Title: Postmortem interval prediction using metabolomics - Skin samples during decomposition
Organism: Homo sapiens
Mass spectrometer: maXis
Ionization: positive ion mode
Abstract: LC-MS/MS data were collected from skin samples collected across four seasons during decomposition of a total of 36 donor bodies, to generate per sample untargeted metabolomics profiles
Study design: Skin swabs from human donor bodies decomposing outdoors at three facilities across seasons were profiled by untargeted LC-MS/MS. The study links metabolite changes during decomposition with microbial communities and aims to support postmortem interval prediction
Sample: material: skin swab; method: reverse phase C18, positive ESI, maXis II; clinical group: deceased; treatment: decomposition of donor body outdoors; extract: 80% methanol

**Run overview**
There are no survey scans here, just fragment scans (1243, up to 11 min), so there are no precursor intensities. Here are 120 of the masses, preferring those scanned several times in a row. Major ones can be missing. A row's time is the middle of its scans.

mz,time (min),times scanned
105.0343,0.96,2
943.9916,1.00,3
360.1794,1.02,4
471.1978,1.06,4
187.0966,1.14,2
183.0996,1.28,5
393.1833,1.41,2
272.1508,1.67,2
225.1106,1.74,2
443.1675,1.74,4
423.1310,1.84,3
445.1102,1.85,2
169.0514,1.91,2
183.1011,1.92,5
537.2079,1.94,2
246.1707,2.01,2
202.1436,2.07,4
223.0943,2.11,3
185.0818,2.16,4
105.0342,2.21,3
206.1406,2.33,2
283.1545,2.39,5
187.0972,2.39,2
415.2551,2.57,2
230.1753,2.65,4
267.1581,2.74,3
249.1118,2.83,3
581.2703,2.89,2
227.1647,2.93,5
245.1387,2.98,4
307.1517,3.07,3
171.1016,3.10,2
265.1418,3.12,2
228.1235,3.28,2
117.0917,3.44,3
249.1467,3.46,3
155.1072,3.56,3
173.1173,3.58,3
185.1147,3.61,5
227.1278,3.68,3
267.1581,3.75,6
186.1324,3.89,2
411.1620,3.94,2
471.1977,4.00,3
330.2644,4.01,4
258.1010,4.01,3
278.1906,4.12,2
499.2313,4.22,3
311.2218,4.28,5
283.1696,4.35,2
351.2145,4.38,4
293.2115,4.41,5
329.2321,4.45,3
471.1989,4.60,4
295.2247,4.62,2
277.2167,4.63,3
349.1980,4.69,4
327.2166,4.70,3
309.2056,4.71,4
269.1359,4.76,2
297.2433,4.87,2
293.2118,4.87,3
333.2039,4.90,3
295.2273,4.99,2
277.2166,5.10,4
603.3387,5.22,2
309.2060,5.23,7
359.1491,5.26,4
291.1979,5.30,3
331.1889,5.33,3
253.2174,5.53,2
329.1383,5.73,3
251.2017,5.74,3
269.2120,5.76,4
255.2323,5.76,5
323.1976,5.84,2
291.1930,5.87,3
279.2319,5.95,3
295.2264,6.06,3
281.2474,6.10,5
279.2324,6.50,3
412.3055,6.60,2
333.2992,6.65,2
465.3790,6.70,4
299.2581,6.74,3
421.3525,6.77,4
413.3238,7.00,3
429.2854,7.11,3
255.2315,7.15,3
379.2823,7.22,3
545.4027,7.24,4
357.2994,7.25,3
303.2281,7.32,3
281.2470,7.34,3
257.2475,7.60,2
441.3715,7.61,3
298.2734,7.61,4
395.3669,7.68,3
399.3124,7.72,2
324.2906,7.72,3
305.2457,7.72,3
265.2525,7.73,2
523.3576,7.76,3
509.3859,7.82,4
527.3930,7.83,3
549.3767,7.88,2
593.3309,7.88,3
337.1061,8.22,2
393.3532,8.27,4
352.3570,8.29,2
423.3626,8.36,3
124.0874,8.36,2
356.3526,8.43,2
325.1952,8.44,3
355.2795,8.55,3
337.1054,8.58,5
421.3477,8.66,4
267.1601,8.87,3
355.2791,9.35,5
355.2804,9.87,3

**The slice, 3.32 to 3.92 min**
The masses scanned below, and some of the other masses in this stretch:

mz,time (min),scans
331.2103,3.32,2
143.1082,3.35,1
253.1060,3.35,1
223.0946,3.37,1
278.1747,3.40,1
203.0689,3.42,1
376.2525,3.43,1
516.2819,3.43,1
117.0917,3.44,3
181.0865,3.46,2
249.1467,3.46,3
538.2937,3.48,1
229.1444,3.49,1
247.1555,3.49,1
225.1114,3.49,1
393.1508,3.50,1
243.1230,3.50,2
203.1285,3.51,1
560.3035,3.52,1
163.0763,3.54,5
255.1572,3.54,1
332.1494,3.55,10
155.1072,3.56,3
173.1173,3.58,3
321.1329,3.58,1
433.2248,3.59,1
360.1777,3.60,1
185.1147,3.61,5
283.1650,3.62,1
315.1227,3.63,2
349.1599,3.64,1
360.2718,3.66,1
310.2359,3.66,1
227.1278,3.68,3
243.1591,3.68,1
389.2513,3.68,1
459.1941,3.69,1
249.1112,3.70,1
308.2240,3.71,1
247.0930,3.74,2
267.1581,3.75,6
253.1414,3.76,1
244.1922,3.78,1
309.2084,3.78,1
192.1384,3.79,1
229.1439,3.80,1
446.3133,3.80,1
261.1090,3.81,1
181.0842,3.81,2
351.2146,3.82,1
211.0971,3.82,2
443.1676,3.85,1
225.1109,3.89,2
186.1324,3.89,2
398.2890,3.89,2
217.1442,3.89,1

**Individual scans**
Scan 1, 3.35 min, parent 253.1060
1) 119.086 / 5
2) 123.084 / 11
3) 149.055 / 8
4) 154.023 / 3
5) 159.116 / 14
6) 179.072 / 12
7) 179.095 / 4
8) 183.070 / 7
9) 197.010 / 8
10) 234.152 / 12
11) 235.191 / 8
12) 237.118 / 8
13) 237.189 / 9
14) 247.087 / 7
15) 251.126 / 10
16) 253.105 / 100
Tentative composition C11H18NaO5+. Another ion of the same compound would help confirm this.

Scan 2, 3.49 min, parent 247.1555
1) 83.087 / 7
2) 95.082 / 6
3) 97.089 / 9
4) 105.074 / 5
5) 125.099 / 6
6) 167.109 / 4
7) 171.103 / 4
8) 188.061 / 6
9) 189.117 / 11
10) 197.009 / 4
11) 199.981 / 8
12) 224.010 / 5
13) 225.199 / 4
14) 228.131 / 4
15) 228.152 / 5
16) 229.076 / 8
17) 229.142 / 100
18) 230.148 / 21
Fragments with one fitting formula: 83.087 C6H11+. Ranked ion formulas (unconfirmed): C12H23O5+ 0.27. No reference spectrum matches.

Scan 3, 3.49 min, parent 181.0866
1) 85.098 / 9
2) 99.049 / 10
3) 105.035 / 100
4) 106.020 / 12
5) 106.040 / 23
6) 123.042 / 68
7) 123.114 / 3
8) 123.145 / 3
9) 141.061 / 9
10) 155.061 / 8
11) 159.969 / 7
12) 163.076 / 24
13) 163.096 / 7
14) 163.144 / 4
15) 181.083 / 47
Likely formula C10H12O3 ([M+H]+, ion C10H13O3+). Confidence 0.96.
Chance of each structure for C10H12O3 [M+H]+:
  3-hydroxypropyl benzoate, O=C(OCCCO)c1ccccc1 (0.42)
  2-hydroxypropyl benzoate, CC(O)COC(=O)c1ccccc1 (0.12)
  2-phenyl-1,3-dioxan-2-ol, OC1(c2ccccc2)OCCCO1 (0.05)
  none of these (0.41)
Peak formulas, by exact mass:
  105.035: C7H5O+ (loss of C3H8O2)
  123.042: C7H7O2+ (loss of C3H6O)
  163.076: C10H11O2+ (loss of H2O)

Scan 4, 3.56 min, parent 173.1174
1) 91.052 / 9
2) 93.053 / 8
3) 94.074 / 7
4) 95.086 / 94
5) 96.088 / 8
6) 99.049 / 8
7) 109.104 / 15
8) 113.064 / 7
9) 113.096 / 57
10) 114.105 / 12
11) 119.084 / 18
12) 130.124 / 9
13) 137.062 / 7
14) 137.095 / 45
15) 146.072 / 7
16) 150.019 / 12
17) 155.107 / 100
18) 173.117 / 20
Likely formula C9H16O3 ([M+H]+, ion C9H17O3+). Confidence 0.90.
Peak formulas, by exact mass:
  95.086: C7H11+ (loss of C2H6O3)
  113.096: C7H13O+ (loss of C2H4O2)
  119.084: C9H11+ (loss of 3 H2O)
  137.095: C9H13O+ (loss of 2 H2O)
  155.107: C9H15O2+ (loss of H2O)
  173.117: C9H17O3+ (precursor)

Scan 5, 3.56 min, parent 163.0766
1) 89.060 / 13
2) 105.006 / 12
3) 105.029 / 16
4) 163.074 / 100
Tentative composition C10H11O2+. This scan alone may not settle the call.

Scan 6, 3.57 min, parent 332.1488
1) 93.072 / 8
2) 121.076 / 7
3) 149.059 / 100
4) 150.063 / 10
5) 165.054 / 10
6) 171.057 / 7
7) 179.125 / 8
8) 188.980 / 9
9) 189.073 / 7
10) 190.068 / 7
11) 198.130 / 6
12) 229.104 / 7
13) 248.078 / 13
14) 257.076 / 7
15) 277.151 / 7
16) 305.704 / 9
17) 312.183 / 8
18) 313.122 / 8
Tentative composition C18H22NO5+. Confidence 0.63.
Peak formulas, by exact mass:
  149.059: C9H9O2+ (loss of C9H13NO3)
  165.054: C9H9O3+ (loss of C9H13NO2)

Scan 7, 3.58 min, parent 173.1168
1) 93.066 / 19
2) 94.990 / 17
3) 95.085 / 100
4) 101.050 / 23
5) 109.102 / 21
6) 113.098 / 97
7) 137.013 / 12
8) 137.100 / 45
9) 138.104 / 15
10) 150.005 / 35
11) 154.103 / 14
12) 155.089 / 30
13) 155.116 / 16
Likely formula C9H16O3 ([M+H]+, ion C9H17O3+).

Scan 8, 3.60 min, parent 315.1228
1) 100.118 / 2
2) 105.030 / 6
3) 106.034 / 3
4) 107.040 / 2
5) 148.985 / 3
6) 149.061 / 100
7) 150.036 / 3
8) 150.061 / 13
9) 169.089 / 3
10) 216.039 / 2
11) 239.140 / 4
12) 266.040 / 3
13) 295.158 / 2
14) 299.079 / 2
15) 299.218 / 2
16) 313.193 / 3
[M+H]+ of C18H18O5, probably Diethylene glycol dibenzoate, O=C(OCCOCCOC(=O)c1ccccc1)c1ccccc1. This scan alone may not settle the call. Confidence 0.86.
Chance of each structure for C18H18O5 [M+H]+:
  Diethylene glycol dibenzoate, O=C(OCCOCCOC(=O)c1ccccc1)c1ccccc1 (0.86)
  none of these (0.14)
Peak formulas, by exact mass:
  149.061: C9H9O2+ (loss of C9H10O3)

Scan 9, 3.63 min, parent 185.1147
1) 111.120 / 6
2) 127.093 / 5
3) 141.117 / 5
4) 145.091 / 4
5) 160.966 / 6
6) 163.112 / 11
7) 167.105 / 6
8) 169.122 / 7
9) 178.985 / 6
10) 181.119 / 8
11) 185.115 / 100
Tentative composition C10H17O3+. This scan alone may not settle the call.

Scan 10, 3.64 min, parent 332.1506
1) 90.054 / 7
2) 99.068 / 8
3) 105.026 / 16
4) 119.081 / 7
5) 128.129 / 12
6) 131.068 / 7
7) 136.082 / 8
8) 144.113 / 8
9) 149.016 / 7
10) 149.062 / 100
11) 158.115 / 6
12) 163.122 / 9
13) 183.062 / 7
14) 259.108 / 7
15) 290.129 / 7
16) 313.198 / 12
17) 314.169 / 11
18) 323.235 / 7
Tentative composition C18H22NO5+. This scan alone may not settle the call. Some main peaks are unassigned, so the spectrum may be mixed.

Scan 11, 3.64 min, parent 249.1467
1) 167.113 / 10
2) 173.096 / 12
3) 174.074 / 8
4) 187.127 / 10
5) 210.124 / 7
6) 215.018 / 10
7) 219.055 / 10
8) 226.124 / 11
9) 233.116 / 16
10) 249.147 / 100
Tentative composition C15H21O3+. This scan alone may not settle the call.

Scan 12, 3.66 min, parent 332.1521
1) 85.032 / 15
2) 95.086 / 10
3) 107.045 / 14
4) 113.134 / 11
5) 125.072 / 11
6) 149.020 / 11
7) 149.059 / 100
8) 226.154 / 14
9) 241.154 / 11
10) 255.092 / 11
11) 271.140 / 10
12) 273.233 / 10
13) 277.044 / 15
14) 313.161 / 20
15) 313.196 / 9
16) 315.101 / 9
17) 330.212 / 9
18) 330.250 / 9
Ion formula C18H22NO5+; adduct and structure open. This scan alone may not settle the call.

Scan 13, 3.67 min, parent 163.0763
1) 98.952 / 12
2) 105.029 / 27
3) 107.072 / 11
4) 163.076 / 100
Ion formula C10H11O2+; adduct and structure open. This scan alone may not settle the call.

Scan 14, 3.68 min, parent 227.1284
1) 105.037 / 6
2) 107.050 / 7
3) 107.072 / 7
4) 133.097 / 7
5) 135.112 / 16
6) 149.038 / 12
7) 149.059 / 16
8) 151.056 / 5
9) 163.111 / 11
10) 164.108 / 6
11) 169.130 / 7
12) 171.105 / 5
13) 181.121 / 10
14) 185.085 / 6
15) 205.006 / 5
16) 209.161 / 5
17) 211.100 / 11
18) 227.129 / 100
Ion formula C12H19O4+; adduct and structure open. This scan alone may not settle the call.

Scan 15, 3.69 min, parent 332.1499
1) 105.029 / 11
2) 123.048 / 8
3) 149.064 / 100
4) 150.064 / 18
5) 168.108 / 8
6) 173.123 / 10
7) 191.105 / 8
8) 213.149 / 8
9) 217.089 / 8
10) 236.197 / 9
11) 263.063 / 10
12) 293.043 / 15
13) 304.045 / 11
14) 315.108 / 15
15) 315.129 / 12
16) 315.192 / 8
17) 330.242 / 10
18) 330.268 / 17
Tentative composition C18H22NO5+. Some main peaks are unassigned, so the spectrum may be mixed.

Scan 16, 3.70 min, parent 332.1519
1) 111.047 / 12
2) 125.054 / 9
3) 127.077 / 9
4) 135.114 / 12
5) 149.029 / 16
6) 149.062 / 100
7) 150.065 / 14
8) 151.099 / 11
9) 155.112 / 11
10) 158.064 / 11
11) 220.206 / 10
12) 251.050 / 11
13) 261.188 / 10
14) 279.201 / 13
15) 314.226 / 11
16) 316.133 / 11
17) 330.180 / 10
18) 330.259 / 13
Ion formula C18H22NO5+; adduct and structure open. This scan alone may not settle the call. Some main peaks are unassigned, so the spectrum may be mixed.

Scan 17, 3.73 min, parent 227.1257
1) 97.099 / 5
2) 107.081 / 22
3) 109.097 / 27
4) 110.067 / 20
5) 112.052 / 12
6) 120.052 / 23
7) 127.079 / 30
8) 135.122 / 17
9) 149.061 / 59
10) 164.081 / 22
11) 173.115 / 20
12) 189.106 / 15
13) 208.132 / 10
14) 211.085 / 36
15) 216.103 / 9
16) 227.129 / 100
Ion formula C12H19O4+; adduct and structure open. This scan alone may not settle the call. Some main peaks are unassigned, so the spectrum may be mixed.

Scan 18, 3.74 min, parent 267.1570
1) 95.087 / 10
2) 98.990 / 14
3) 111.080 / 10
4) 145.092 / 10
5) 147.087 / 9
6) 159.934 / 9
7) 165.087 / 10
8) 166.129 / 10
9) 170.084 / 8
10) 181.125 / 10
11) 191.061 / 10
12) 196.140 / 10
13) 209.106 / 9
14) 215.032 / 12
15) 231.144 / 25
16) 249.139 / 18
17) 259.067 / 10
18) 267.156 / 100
Tentative composition C15H23O4+. This scan alone may not settle the call.

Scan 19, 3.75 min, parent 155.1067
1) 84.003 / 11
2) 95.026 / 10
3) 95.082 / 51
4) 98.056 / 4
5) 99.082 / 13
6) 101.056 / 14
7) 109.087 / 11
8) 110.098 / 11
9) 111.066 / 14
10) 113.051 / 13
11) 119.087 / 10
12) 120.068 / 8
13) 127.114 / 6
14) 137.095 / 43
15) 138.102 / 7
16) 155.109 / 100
Likely formula C9H14O2 ([M+H]+, ion C9H15O2+).

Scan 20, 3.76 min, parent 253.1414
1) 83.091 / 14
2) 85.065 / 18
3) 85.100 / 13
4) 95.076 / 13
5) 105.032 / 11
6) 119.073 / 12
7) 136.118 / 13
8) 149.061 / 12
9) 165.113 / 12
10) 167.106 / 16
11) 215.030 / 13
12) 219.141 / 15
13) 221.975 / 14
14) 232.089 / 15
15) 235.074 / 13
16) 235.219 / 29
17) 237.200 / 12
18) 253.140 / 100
Tentative composition C12H22NaO4+. Another ion of the same compound would help confirm this.

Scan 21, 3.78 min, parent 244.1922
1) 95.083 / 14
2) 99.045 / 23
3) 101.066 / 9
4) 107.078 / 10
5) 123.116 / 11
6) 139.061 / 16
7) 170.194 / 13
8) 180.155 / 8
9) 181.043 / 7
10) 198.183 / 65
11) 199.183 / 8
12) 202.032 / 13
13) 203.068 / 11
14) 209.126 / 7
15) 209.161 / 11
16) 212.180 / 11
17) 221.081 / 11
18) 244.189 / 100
Tentative composition C13H26NO3+. This scan alone may not settle the call. Some main peaks are unassigned, so the spectrum may be mixed.

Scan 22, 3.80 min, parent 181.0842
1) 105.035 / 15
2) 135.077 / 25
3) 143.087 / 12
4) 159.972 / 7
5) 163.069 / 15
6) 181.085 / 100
Tentative composition C10H13O3+.

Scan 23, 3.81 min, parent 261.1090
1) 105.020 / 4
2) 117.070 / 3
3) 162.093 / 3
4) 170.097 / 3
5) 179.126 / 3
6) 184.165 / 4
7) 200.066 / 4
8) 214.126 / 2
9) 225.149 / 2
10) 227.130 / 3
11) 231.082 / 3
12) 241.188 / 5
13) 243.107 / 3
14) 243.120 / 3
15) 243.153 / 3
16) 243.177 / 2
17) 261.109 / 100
Tentative composition C13H18NaO4+. Another ion of the same compound would help confirm this.

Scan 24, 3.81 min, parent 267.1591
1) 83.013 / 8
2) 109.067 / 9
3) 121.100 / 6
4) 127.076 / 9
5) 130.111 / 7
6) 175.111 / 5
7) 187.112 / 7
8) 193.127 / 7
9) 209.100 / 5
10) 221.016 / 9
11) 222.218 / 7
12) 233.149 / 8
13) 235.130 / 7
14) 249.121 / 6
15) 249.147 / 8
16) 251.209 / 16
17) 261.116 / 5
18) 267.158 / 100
Tentative composition C15H23O4+.

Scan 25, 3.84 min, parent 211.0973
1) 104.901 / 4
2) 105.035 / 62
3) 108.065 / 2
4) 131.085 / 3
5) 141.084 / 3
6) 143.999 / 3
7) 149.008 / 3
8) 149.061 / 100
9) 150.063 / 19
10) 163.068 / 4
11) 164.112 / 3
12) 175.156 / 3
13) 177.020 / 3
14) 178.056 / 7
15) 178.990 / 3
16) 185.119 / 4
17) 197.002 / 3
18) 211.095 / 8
[M+H]+ of C11H14O4, probably 2-(2-Hydroxyethoxy)ethyl benzoate, O=C(OCCOCCO)c1ccccc1. This scan alone may not settle the call. Confidence 0.76.
Chance of each structure for C11H14O4 [M+H]+:
  2-(2-Hydroxyethoxy)ethyl benzoate, O=C(OCCOCCO)c1ccccc1 (0.76)
  none of these (0.24)
Peak formulas, by exact mass:
  105.035: C7H5O+ benzoyl
  149.061: C9H9O2+ (loss of C2H6O2)
  211.095: C11H15O4+ (precursor)

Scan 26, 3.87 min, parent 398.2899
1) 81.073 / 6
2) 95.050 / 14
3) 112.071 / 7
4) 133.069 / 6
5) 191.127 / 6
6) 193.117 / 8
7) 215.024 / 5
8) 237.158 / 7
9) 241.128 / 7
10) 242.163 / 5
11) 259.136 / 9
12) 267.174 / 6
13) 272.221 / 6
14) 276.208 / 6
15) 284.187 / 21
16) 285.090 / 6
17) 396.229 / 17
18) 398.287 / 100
Tentative composition C22H40NO5+.

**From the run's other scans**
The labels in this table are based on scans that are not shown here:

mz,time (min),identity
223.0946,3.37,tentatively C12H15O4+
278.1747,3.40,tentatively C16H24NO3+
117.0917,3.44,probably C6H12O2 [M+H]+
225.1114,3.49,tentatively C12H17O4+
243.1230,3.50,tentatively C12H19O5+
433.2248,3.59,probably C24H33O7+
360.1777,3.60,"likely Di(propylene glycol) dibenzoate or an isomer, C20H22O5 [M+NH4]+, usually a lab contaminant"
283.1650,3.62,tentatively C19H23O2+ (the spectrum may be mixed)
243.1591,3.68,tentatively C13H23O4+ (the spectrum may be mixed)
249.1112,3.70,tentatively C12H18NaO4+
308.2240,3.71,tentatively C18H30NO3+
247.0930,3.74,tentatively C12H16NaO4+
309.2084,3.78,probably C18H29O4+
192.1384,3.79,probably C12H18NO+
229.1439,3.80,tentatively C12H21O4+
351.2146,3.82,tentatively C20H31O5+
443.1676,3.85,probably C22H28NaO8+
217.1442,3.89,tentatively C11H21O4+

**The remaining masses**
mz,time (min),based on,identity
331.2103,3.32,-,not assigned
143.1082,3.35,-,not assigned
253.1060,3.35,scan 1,tentatively C11H18NaO5+
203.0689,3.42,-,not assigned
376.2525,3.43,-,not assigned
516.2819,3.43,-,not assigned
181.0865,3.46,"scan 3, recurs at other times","probably C10H12O3 [M+H]+ (perhaps background, or a peak's tail)"
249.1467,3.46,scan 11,tentatively C15H21O3+
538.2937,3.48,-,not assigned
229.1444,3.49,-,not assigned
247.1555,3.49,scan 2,not assigned
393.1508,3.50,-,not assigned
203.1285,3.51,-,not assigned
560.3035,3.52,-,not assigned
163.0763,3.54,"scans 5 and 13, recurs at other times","tentatively C10H11O2+ (perhaps background, or a peak's tail)"
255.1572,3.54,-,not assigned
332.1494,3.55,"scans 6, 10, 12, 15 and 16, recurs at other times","tentatively C18H22NO5+ (perhaps background, or a peak's tail)"
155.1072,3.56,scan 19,probably C9H14O2 [M+H]+
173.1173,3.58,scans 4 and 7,probably C9H16O3 [M+H]+
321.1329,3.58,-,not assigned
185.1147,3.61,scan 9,tentatively C10H17O3+
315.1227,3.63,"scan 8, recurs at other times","likely Diethylene glycol dibenzoate, C18H18O5 [M+H]+, usually a lab contaminant (perhaps background, or a peak's tail)"
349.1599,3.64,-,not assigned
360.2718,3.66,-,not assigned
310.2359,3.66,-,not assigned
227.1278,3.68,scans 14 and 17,probably C12H19O4+
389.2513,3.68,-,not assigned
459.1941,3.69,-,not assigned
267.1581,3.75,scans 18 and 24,tentatively C15H23O4+
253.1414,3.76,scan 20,tentatively C12H22NaO4+
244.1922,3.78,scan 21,tentatively C13H26NO3+ (the spectrum may be mixed)
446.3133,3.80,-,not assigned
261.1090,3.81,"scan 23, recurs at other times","tentatively C13H18NaO4+ (perhaps background, or a peak's tail)"
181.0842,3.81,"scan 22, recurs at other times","tentatively C10H13O3+ (perhaps background, or a peak's tail)"
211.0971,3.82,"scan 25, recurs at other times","likely 2-(2-Hydroxyethoxy)ethyl benzoate, C11H14O4 [M+H]+, usually a lab contaminant (perhaps background, or a peak's tail)"
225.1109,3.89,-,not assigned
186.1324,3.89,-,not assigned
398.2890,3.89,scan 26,tentatively C22H40NO5+